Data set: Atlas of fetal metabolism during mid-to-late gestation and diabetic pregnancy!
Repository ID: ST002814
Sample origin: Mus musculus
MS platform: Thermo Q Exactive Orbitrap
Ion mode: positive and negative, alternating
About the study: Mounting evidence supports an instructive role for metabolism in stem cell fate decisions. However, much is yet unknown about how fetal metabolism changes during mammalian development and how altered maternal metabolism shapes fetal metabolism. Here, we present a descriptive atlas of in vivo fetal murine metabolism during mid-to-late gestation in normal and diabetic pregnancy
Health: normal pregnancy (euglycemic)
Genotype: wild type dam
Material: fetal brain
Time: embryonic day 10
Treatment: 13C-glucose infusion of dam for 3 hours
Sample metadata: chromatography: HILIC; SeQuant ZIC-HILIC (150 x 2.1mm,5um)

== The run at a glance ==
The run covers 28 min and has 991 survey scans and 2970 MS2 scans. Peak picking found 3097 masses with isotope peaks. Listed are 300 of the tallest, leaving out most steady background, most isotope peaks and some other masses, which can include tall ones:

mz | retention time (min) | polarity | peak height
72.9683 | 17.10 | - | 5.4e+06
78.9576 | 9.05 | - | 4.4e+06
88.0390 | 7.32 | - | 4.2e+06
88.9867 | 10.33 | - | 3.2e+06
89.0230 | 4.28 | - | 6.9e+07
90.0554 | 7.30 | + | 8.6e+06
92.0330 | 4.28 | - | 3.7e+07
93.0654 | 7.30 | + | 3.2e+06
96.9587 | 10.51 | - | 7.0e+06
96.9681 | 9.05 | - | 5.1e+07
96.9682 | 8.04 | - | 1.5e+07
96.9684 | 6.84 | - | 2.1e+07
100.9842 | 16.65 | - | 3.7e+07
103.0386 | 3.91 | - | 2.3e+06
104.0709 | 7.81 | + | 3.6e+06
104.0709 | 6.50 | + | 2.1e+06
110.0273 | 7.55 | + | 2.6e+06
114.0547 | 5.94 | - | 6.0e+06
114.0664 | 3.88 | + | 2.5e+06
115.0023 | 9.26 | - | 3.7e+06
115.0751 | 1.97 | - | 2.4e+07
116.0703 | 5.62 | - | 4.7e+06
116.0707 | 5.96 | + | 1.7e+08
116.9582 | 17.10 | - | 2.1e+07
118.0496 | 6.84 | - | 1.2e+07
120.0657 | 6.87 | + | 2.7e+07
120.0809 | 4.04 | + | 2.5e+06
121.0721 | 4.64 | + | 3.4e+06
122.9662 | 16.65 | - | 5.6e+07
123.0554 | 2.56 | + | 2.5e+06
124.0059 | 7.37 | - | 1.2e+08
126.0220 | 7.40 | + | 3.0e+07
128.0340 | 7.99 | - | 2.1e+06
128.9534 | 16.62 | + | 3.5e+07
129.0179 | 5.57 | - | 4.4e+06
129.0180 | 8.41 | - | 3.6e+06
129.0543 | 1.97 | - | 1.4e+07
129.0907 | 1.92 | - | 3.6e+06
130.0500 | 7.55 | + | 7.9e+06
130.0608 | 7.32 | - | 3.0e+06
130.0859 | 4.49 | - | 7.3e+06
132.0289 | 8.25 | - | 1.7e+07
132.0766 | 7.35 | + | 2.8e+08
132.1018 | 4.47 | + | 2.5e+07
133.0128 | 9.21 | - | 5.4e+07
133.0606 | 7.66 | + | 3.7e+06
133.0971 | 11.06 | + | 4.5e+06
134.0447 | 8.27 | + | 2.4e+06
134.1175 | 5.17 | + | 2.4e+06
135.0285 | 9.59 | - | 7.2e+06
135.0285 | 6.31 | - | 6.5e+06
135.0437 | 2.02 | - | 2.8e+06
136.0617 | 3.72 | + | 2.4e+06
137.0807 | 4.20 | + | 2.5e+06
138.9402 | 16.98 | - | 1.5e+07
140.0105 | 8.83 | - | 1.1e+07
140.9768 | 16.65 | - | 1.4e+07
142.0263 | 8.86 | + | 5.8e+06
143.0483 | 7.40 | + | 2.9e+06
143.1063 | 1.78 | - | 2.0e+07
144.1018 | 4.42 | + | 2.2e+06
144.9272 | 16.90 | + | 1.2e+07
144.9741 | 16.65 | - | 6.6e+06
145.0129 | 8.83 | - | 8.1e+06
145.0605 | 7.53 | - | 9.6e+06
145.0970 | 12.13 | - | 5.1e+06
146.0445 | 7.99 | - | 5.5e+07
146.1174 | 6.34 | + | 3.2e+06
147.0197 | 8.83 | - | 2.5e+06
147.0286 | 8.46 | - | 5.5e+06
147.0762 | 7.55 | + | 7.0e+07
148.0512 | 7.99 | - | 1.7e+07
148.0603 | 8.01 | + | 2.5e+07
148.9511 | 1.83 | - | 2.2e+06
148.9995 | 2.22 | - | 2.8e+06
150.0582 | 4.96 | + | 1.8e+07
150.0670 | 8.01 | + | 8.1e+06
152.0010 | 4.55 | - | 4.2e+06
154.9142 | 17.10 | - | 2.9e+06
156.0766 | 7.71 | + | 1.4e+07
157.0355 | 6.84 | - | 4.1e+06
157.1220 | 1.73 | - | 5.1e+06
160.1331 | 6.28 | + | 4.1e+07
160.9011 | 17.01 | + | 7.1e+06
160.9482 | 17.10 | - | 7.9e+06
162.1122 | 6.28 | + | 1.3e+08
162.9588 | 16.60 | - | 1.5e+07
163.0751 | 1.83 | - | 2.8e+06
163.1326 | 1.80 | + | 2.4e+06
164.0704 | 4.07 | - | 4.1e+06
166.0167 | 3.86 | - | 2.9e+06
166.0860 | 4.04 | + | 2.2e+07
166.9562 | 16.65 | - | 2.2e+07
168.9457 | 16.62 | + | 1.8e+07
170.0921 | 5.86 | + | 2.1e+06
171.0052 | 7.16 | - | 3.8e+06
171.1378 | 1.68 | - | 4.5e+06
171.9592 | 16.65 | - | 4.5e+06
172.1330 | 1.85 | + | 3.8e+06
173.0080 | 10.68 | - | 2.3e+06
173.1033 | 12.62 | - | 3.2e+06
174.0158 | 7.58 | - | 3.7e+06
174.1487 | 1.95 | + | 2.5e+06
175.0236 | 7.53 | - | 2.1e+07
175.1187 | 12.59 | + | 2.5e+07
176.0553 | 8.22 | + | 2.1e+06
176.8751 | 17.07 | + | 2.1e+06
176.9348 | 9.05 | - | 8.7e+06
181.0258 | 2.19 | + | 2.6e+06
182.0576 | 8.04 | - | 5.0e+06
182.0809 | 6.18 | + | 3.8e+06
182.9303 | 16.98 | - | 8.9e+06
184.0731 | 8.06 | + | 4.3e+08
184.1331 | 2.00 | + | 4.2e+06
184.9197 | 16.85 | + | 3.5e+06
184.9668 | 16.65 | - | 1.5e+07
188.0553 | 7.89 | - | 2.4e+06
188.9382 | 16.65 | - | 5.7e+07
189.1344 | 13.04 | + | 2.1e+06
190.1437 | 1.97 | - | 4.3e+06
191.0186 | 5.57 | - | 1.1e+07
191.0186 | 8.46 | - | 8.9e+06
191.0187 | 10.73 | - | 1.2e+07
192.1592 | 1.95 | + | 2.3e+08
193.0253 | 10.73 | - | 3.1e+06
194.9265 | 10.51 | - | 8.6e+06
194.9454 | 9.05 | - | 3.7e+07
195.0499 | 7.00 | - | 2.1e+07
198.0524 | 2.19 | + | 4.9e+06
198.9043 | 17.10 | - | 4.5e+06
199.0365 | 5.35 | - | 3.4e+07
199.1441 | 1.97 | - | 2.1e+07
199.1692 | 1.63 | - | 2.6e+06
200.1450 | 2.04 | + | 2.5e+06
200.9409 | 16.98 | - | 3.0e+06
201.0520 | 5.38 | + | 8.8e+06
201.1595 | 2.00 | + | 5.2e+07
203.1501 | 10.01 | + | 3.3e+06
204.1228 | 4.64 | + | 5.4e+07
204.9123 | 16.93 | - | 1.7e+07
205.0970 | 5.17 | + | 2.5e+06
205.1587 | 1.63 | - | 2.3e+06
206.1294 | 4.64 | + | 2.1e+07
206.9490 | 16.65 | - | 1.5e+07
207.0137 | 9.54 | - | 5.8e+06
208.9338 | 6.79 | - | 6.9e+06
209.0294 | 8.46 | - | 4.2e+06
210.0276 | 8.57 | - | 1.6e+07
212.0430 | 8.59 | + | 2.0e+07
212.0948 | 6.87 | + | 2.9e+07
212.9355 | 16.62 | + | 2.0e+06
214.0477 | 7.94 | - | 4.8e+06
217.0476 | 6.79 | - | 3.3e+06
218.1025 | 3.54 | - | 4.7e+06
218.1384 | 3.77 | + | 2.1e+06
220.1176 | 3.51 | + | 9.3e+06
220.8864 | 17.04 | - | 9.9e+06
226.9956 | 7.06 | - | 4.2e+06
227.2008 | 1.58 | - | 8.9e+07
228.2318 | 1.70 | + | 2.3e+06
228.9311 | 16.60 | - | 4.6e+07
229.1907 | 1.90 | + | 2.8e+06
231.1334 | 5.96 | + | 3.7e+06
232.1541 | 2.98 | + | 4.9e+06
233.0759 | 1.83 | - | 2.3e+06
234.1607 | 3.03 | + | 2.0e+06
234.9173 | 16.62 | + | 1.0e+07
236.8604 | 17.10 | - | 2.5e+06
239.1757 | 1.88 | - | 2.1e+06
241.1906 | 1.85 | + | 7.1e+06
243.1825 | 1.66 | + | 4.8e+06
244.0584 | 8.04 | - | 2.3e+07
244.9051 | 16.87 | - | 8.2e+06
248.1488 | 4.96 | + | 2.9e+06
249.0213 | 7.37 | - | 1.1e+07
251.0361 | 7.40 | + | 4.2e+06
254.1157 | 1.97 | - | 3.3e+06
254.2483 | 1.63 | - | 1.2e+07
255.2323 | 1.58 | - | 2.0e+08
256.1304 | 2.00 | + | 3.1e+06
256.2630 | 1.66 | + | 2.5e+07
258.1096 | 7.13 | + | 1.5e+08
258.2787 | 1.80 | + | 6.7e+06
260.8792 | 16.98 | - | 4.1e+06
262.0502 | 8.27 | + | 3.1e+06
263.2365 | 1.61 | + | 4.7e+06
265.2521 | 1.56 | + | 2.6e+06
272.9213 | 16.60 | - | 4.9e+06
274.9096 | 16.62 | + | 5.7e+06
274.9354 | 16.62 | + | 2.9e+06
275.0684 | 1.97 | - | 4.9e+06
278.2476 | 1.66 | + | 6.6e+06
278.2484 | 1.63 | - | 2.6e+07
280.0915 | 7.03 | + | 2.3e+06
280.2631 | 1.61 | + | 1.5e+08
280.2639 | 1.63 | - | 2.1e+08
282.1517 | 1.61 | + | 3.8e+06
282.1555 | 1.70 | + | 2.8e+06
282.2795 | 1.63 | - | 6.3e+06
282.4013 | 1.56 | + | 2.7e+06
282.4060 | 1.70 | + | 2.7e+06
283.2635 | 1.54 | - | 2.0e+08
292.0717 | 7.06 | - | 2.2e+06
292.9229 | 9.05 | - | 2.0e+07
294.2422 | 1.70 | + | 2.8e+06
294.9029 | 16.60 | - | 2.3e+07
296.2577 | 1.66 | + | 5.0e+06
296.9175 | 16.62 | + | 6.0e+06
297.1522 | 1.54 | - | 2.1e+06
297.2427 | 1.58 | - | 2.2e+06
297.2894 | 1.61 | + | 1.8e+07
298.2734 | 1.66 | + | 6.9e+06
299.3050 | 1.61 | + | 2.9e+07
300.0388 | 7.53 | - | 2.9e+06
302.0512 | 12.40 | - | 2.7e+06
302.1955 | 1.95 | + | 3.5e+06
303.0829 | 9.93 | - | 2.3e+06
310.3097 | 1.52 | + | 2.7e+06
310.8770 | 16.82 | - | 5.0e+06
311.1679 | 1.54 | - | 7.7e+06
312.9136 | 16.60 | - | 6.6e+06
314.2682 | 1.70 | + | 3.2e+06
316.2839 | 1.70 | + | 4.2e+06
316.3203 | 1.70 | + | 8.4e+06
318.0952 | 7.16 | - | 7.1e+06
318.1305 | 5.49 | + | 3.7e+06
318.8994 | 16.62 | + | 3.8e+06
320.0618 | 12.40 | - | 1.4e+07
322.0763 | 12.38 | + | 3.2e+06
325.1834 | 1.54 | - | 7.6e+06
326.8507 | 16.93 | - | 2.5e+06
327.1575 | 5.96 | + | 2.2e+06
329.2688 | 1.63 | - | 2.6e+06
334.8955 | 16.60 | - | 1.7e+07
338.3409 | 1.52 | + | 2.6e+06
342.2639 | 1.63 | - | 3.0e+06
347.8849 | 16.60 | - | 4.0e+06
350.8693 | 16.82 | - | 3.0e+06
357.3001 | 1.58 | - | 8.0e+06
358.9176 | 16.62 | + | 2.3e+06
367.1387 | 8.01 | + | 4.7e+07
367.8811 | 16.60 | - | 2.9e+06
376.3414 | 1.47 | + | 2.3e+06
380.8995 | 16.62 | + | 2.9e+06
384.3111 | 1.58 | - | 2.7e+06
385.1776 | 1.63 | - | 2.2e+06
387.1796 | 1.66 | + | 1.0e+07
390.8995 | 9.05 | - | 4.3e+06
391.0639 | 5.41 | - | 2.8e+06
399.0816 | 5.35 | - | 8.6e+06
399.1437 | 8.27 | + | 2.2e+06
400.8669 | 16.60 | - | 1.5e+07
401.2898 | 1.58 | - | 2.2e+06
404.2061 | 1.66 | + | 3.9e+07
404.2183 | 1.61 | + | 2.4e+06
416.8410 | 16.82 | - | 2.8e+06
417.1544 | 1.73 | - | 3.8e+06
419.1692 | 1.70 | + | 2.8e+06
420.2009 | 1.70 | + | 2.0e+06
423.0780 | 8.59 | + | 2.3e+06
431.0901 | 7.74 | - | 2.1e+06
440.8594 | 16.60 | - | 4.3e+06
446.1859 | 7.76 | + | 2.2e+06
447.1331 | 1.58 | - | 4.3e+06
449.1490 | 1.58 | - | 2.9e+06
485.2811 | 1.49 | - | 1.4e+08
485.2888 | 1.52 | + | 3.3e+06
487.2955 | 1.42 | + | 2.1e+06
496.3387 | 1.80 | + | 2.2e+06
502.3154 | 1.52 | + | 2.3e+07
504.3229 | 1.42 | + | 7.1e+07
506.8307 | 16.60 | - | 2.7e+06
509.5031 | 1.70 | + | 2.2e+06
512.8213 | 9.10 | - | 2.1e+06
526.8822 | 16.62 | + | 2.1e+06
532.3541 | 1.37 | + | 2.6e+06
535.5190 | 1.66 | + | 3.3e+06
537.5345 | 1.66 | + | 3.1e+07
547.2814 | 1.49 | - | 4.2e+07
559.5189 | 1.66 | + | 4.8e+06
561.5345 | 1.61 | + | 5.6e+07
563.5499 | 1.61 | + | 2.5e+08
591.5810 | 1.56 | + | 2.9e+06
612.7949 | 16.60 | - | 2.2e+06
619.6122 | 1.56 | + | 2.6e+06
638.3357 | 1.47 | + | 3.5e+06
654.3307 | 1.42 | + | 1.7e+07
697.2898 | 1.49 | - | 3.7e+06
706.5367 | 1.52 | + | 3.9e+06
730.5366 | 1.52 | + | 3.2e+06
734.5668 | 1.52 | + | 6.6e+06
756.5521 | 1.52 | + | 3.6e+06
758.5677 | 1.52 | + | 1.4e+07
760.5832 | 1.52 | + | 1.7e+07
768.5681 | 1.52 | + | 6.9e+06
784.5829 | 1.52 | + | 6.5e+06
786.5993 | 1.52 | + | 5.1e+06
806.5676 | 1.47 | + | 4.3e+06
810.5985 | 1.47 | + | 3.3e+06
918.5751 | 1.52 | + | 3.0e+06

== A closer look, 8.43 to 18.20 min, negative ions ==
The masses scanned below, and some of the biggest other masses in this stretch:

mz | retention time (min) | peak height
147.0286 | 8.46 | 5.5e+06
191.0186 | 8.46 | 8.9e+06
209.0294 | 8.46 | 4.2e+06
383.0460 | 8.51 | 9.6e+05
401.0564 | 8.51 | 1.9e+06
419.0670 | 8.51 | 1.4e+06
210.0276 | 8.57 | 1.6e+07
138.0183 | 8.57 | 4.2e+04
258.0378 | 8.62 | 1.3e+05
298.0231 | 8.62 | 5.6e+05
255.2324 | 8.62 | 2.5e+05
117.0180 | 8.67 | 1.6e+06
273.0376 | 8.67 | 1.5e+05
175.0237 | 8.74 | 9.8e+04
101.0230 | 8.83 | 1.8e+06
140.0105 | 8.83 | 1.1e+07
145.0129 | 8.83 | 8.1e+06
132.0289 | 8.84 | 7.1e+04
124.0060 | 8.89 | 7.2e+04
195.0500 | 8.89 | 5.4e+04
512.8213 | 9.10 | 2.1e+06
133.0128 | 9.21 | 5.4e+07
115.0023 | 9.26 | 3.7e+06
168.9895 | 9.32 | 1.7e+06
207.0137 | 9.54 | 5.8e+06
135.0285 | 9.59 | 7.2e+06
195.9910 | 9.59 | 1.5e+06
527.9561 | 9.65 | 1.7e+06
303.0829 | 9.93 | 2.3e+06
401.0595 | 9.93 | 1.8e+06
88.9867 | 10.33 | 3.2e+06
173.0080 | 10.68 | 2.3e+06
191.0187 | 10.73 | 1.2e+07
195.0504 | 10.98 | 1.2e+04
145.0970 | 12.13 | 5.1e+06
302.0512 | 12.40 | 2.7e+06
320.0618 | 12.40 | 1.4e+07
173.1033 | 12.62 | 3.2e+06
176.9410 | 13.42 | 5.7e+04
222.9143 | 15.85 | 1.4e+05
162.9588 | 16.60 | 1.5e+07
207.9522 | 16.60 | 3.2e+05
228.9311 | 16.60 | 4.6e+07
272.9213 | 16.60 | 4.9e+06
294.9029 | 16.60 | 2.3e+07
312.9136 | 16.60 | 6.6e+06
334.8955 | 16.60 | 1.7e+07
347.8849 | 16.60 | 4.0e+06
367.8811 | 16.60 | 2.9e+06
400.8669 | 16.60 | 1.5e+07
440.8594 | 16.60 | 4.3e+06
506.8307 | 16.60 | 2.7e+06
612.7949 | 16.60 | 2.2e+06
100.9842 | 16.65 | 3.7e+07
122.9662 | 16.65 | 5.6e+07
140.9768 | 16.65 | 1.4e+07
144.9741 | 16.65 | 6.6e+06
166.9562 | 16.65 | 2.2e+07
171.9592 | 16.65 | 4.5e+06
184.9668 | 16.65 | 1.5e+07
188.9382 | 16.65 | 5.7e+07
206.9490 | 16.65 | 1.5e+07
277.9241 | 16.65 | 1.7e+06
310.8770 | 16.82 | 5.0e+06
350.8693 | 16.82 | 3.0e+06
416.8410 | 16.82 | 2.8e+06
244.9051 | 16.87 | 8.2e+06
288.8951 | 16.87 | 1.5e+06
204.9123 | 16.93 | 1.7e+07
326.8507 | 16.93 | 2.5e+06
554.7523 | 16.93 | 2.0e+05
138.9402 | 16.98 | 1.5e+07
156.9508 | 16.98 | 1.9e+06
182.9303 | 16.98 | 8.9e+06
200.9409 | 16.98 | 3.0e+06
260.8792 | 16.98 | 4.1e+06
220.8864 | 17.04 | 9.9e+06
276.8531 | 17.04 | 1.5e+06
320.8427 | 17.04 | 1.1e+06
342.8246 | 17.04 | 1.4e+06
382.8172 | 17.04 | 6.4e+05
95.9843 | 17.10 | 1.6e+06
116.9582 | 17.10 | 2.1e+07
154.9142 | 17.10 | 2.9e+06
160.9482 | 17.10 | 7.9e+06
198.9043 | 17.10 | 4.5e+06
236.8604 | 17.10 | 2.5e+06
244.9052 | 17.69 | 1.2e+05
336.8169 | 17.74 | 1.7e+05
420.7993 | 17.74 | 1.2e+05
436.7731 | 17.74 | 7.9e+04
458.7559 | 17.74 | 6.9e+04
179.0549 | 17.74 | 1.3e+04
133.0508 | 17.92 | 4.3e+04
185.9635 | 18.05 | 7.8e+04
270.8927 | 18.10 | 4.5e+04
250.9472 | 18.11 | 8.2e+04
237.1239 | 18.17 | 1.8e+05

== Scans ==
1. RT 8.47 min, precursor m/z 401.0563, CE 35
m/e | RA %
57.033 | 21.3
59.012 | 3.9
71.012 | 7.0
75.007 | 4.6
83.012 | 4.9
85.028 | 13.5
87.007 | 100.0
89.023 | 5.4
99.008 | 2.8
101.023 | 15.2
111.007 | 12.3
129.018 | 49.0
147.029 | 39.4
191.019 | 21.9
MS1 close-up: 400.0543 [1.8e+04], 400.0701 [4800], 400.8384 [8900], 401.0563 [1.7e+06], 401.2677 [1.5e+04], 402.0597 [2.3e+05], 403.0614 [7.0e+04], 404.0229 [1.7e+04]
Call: Ion formula C12H17O15-; adduct and structure open. This ion alone may not settle the call.

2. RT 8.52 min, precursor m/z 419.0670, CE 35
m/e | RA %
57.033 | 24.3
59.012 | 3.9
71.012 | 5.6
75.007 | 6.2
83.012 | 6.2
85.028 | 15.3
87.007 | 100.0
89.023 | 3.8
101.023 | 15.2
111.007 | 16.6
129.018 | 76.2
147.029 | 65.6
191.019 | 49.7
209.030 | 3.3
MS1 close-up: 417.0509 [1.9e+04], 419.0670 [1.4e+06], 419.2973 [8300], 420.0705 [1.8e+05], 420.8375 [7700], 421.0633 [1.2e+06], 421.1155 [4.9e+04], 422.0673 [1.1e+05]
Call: Ion formula probably C12H19O16-. This ion alone may not settle the call.

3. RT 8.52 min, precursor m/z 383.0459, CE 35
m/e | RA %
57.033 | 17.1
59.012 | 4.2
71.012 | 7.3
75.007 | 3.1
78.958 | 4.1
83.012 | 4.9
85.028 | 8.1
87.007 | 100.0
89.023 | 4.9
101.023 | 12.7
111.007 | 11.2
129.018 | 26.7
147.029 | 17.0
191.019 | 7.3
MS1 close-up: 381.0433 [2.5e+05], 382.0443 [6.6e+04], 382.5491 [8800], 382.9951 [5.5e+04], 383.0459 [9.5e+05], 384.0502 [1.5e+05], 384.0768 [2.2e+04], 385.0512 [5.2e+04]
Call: Ion formula probably C12H15O14-. The call may need more than this one scan.

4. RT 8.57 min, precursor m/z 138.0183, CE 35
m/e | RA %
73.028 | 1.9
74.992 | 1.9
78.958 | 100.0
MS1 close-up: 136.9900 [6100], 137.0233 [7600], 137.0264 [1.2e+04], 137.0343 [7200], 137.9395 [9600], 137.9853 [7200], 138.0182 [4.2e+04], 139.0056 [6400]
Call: Reads as inorganic or metal-containing ion. This scan alone may not settle the call. Estimated probability 0.76.

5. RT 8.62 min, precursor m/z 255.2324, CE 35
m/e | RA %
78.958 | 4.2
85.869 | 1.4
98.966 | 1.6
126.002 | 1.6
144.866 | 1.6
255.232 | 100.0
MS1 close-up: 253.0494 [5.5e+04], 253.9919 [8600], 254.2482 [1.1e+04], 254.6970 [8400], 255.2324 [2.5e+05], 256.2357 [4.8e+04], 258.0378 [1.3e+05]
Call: Ion formula probably C16H31O2-.

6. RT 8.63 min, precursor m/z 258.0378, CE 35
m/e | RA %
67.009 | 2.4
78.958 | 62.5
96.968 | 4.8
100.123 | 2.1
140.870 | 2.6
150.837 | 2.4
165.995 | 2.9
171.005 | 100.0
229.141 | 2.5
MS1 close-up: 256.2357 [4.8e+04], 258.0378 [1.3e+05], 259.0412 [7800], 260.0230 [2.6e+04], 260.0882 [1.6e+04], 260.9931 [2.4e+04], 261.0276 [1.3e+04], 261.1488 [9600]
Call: Ion formula probably C6H13NO8P-. This scan alone may not settle the call.

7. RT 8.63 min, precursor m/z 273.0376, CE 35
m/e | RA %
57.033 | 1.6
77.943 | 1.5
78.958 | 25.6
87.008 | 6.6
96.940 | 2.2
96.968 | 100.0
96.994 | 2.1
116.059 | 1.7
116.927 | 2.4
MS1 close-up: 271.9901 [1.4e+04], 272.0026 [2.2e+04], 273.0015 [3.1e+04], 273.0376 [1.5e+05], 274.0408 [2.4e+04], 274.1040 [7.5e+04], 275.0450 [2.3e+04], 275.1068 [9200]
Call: Likely formula C7H15O9P ([M-H]-, ion C7H14O9P-).

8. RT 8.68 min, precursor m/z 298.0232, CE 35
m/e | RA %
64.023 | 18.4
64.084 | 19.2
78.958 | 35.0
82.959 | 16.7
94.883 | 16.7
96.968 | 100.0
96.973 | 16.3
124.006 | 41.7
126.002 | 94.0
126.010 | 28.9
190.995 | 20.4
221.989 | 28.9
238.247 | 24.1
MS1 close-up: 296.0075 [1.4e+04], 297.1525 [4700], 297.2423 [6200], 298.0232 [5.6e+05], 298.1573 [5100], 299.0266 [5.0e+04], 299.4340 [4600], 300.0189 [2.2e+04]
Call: Reads as inorganic or metal-containing ion. This scan alone may not settle the call. Estimated probability 0.78.

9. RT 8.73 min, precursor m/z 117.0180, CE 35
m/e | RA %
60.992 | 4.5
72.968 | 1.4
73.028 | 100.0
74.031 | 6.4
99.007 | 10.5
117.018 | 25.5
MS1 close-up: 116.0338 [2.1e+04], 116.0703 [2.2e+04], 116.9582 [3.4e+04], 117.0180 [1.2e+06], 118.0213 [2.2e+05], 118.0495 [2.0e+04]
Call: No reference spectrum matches. Formula: undetermined. Precursor loses H2O to 99.007, CO2 to 73.028.

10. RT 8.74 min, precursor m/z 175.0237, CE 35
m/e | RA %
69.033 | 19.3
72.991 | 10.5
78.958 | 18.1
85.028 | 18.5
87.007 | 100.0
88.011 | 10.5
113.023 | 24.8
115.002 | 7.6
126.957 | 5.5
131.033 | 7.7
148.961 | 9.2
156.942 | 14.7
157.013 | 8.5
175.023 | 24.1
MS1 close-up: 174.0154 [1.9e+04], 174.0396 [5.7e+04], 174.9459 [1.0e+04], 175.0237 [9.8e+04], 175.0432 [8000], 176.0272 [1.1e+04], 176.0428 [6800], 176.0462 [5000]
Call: Ion formula probably C6H7O6-. This ion alone may not settle the call.

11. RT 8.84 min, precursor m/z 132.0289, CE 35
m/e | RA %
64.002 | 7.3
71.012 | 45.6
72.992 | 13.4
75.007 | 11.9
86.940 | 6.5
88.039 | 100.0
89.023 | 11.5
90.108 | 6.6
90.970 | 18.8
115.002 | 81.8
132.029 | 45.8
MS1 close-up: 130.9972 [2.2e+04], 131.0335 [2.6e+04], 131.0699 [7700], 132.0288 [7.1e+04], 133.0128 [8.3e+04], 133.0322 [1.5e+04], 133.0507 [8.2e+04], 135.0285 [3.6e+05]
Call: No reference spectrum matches. Formula: undetermined. Precursor loses NH3 to 115.002, HNCO to 89.023, CO2 to 88.039.

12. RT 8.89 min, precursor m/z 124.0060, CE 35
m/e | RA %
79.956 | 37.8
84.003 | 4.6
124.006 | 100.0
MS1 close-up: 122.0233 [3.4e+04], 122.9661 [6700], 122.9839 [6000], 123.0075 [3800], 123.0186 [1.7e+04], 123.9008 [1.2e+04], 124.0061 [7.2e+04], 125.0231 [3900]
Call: Reads as inorganic or metal-containing ion. This scan alone may not settle the call. Estimated probability 0.78.

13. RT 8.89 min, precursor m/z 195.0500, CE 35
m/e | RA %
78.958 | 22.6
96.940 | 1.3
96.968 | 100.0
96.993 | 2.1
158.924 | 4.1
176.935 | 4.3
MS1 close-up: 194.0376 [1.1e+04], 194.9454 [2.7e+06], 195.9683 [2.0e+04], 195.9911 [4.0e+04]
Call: Ion formula probably C6H11O7-. Some main peaks are unassigned, so the spectrum may be mixed. The spectrum may be mixed.

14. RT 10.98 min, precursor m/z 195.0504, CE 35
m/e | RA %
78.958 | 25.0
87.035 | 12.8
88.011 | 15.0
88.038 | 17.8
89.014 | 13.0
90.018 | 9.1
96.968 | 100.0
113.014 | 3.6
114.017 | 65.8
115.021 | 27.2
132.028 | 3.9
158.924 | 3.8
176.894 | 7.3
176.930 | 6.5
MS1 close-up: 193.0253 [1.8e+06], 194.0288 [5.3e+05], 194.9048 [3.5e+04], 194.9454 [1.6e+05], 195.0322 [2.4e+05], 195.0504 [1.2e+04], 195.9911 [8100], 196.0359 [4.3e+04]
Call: Ion formula probably C6H11O7-. This scan alone may not settle the call. Some main peaks are unassigned, so the spectrum may be mixed. The spectrum may be mixed.

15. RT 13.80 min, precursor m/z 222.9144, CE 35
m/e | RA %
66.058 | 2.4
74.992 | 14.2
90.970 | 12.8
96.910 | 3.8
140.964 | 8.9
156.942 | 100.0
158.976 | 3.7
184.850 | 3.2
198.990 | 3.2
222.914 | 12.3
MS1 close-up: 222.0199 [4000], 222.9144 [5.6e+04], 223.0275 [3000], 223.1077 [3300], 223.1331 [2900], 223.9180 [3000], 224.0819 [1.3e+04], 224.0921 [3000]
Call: Reads as inorganic or metal-containing ion. Estimated probability 0.80.

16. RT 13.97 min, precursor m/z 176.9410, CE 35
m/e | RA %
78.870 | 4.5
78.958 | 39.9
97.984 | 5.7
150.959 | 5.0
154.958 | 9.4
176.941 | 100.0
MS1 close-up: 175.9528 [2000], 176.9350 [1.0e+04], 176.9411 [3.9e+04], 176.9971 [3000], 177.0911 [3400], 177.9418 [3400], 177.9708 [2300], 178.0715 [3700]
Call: Reads as inorganic or metal-containing ion. Estimated probability 0.65.

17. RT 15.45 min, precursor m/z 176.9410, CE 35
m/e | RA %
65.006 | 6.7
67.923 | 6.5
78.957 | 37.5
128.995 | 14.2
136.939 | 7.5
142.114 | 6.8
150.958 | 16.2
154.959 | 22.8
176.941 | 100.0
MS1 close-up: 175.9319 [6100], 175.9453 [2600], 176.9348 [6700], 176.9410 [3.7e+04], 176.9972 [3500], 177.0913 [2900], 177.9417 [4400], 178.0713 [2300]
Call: Reads as inorganic or metal-containing ion. Estimated probability 0.80.

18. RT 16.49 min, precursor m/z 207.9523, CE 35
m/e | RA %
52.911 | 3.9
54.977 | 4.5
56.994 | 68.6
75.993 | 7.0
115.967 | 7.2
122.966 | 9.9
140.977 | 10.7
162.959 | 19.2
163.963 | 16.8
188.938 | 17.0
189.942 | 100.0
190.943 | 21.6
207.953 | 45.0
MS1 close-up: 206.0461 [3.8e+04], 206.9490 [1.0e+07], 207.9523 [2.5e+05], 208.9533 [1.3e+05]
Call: Reads as inorganic or metal-containing ion. Estimated probability 0.80.

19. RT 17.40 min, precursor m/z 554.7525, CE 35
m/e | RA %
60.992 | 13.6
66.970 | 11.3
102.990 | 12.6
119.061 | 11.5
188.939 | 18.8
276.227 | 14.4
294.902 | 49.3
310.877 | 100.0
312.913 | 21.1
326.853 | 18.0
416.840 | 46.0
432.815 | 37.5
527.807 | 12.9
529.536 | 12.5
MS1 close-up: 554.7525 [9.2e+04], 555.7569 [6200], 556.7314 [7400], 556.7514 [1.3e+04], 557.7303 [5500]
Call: Reads as inorganic or metal-containing ion. Estimated probability 0.80.

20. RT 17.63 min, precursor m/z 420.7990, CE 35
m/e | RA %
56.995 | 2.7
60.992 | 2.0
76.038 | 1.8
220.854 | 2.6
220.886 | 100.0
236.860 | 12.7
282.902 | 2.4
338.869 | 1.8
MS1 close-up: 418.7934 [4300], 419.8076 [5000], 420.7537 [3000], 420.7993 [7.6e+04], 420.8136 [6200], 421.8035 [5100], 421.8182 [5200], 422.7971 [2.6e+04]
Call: Reads as inorganic or metal-containing ion. This scan alone may not settle the call. Estimated probability 0.78.

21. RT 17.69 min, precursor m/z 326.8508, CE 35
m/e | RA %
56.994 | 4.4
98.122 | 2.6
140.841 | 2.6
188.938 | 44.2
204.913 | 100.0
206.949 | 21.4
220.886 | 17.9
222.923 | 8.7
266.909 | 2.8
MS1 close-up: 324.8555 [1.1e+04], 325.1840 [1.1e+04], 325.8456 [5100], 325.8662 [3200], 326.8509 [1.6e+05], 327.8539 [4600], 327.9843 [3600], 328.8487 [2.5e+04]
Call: Reads as inorganic or metal-containing ion. Estimated probability 0.80.

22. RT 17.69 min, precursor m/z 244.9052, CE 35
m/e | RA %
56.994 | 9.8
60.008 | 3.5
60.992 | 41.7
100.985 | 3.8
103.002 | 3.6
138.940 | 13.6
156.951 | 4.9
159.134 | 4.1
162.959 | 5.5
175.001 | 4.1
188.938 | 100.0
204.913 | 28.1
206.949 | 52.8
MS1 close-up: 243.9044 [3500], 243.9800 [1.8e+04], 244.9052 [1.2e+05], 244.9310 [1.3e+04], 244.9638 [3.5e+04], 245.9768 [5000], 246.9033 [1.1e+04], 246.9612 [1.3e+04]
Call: Reads as inorganic or metal-containing ion. Estimated probability 0.80.

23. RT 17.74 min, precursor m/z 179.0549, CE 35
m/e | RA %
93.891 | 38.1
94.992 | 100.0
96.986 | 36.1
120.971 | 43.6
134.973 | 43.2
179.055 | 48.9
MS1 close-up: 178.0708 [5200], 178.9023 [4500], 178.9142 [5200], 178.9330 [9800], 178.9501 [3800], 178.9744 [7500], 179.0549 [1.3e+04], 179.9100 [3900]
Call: Ion formula C6H11O6-; adduct and structure open. This scan alone may not settle the call. Some main peaks are unassigned, so the spectrum may be mixed. The spectrum may be mixed.

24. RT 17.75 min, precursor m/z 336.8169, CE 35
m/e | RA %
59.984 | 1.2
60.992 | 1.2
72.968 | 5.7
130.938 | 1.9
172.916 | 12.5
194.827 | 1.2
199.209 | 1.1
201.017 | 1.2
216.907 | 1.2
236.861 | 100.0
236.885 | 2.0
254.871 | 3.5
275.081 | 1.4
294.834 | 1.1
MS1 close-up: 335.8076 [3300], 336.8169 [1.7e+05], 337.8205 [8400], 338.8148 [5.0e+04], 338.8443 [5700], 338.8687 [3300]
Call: Reads as inorganic or metal-containing ion. Estimated probability 0.80.

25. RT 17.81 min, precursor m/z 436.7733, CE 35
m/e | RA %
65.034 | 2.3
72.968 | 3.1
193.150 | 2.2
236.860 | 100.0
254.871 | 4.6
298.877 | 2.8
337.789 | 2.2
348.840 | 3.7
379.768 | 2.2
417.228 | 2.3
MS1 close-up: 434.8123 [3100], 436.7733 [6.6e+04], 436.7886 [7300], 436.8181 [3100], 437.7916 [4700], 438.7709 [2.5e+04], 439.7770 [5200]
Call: Reads as inorganic or metal-containing ion. This scan alone may not settle the call. Estimated probability 0.78.

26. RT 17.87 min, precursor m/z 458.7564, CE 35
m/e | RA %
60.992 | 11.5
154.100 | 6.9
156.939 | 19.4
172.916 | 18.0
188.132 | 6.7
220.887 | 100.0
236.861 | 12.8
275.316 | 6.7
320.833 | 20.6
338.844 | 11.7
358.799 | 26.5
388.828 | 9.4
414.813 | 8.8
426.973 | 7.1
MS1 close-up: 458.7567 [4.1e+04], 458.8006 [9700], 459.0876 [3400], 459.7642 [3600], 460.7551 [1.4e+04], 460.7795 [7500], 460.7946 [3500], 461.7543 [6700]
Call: Reads as inorganic or metal-containing ion. Estimated probability 0.80.

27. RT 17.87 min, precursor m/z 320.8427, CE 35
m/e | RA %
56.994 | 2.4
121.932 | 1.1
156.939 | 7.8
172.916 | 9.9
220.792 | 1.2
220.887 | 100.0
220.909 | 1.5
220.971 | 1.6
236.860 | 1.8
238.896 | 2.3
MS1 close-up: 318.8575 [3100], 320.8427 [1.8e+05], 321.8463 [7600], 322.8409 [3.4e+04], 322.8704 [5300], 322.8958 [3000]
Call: Reads as inorganic or metal-containing ion. Estimated probability 0.80.

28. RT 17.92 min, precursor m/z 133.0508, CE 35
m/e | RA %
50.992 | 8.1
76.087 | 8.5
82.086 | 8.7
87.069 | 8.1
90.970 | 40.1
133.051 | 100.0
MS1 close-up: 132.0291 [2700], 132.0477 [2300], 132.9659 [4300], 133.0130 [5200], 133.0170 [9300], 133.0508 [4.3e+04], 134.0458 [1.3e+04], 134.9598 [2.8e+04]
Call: Ion formula probably C5H9O4-.

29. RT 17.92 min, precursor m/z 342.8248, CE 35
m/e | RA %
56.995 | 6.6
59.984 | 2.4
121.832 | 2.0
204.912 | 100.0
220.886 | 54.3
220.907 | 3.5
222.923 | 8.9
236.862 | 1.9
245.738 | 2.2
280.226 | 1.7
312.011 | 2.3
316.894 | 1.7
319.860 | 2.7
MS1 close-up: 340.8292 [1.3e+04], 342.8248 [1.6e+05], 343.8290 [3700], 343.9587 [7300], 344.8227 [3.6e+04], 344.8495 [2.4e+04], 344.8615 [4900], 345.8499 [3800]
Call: Reads as inorganic or metal-containing ion. Estimated probability 0.80.

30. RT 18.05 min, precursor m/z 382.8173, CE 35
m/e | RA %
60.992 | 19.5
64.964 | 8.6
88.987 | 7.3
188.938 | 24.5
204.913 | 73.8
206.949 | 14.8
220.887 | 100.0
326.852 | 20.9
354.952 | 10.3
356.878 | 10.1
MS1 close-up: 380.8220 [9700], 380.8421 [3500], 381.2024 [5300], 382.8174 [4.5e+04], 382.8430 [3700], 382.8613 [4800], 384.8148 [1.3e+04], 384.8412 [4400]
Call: Reads as inorganic or metal-containing ion. Estimated probability 0.80.

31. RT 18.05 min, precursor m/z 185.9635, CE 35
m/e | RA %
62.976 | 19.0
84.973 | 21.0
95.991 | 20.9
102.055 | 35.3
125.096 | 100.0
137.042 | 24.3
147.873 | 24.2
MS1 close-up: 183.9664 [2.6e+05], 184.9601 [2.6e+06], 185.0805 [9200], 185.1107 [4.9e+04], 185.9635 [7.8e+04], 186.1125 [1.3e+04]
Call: Reads as inorganic or metal-containing ion. This scan alone may not settle the call. Estimated probability 0.78.

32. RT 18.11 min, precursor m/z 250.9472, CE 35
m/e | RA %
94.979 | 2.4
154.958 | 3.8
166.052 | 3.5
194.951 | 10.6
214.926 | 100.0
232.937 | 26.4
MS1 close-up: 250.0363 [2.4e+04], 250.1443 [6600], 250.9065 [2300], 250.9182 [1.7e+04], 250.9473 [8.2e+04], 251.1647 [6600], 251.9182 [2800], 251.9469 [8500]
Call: Reads as inorganic or metal-containing ion. Estimated probability 0.80.

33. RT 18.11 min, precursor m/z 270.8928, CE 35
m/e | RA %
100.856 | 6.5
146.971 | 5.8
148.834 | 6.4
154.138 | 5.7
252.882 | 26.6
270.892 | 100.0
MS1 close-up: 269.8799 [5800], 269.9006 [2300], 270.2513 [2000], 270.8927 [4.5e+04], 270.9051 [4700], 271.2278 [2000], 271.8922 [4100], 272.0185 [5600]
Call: Reads as inorganic or metal-containing ion. Estimated probability 0.65.

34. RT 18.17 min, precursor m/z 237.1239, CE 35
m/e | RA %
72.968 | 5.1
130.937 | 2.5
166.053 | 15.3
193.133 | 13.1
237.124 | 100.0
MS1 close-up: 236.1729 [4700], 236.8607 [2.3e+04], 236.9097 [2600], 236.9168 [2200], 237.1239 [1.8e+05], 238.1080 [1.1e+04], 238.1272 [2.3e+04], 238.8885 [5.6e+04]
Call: Ion formula probably C12H17N2O3-. This scan alone may not settle the call.

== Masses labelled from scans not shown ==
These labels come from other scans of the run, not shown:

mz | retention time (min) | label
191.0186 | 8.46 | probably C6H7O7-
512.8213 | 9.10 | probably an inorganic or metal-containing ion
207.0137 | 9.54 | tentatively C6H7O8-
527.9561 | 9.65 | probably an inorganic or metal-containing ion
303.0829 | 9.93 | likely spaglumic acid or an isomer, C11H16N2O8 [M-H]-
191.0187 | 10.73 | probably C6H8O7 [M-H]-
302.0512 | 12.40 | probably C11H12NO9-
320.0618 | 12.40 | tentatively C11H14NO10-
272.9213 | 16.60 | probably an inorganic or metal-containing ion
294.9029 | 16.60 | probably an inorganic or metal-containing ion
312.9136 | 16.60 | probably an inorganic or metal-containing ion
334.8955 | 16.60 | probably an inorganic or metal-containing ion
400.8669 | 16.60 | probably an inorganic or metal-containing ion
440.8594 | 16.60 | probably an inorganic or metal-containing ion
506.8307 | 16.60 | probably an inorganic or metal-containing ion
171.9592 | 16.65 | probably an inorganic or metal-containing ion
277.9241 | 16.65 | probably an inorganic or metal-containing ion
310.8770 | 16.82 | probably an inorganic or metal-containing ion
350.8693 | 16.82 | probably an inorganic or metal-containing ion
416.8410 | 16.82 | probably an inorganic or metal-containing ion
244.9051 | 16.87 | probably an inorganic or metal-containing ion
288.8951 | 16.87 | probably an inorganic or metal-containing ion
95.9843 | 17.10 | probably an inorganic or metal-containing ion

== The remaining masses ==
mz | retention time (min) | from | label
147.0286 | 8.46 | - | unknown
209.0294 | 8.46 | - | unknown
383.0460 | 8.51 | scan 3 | tentatively C12H15O14-
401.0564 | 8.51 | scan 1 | probably C12H17O15-
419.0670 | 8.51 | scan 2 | tentatively C12H19O16-
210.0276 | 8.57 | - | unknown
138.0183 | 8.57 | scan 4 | probably an inorganic or metal-containing ion
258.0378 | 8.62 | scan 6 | tentatively C6H13NO8P-
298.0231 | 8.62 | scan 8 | probably an inorganic or metal-containing ion
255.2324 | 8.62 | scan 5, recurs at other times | tentatively C16H31O2- (perhaps background, or a peak's tail)
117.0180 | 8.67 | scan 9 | unknown
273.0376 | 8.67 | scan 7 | probably C7H15O9P [M-H]-
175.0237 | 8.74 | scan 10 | tentatively C6H7O6-
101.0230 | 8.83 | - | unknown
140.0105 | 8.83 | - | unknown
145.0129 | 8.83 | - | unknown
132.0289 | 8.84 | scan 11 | unknown
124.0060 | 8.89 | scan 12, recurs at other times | probably an inorganic or metal-containing ion (perhaps background, or a peak's tail)
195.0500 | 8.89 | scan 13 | tentatively C6H11O7- (the spectrum may be mixed)
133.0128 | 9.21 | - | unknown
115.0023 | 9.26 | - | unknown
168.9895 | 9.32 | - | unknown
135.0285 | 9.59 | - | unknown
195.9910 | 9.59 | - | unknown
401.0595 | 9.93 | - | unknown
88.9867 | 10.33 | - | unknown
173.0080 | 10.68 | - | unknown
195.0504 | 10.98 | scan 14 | tentatively C6H11O7- (the spectrum may be mixed)
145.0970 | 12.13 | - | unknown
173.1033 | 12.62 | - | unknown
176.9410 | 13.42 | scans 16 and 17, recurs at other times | probably an inorganic or metal-containing ion (perhaps background, or a peak's tail)
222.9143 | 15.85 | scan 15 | probably an inorganic or metal-containing ion
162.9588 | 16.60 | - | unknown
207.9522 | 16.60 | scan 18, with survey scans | probably an isotope peak of 206.9490
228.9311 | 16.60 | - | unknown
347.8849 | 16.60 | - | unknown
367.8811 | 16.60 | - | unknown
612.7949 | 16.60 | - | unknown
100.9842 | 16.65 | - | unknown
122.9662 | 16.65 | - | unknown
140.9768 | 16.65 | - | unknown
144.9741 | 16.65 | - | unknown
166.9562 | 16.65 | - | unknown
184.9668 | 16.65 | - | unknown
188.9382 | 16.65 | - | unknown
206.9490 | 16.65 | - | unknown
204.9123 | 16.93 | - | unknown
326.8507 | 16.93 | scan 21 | probably an inorganic or metal-containing ion
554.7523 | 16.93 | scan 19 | probably an inorganic or metal-containing ion
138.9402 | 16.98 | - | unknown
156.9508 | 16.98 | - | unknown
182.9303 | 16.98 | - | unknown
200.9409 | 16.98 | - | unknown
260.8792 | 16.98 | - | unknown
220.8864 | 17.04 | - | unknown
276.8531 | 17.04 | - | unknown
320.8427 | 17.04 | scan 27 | probably an inorganic or metal-containing ion
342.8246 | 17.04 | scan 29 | probably an inorganic or metal-containing ion
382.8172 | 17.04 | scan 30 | probably an inorganic or metal-containing ion
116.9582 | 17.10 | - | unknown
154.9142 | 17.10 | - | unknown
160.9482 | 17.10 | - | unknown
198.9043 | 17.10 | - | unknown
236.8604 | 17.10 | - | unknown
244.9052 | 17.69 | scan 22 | probably an inorganic or metal-containing ion
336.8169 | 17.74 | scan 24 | probably an inorganic or metal-containing ion
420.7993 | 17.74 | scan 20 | probably an inorganic or metal-containing ion
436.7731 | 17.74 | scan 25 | probably an inorganic or metal-containing ion
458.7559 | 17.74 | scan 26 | probably an inorganic or metal-containing ion
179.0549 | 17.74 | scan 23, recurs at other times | probably C6H11O6- (the spectrum may be mixed) (perhaps background, or a peak's tail)
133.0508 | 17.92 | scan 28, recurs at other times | tentatively C5H9O4- (perhaps background, or a peak's tail)
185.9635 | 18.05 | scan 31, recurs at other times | probably an inorganic or metal-containing ion (perhaps background, or a peak's tail)
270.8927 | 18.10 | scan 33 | probably an inorganic or metal-containing ion
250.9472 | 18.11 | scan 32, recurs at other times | probably an inorganic or metal-containing ion (perhaps background, or a peak's tail)
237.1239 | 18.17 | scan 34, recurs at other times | tentatively C12H17N2O3- (perhaps background, or a peak's tail)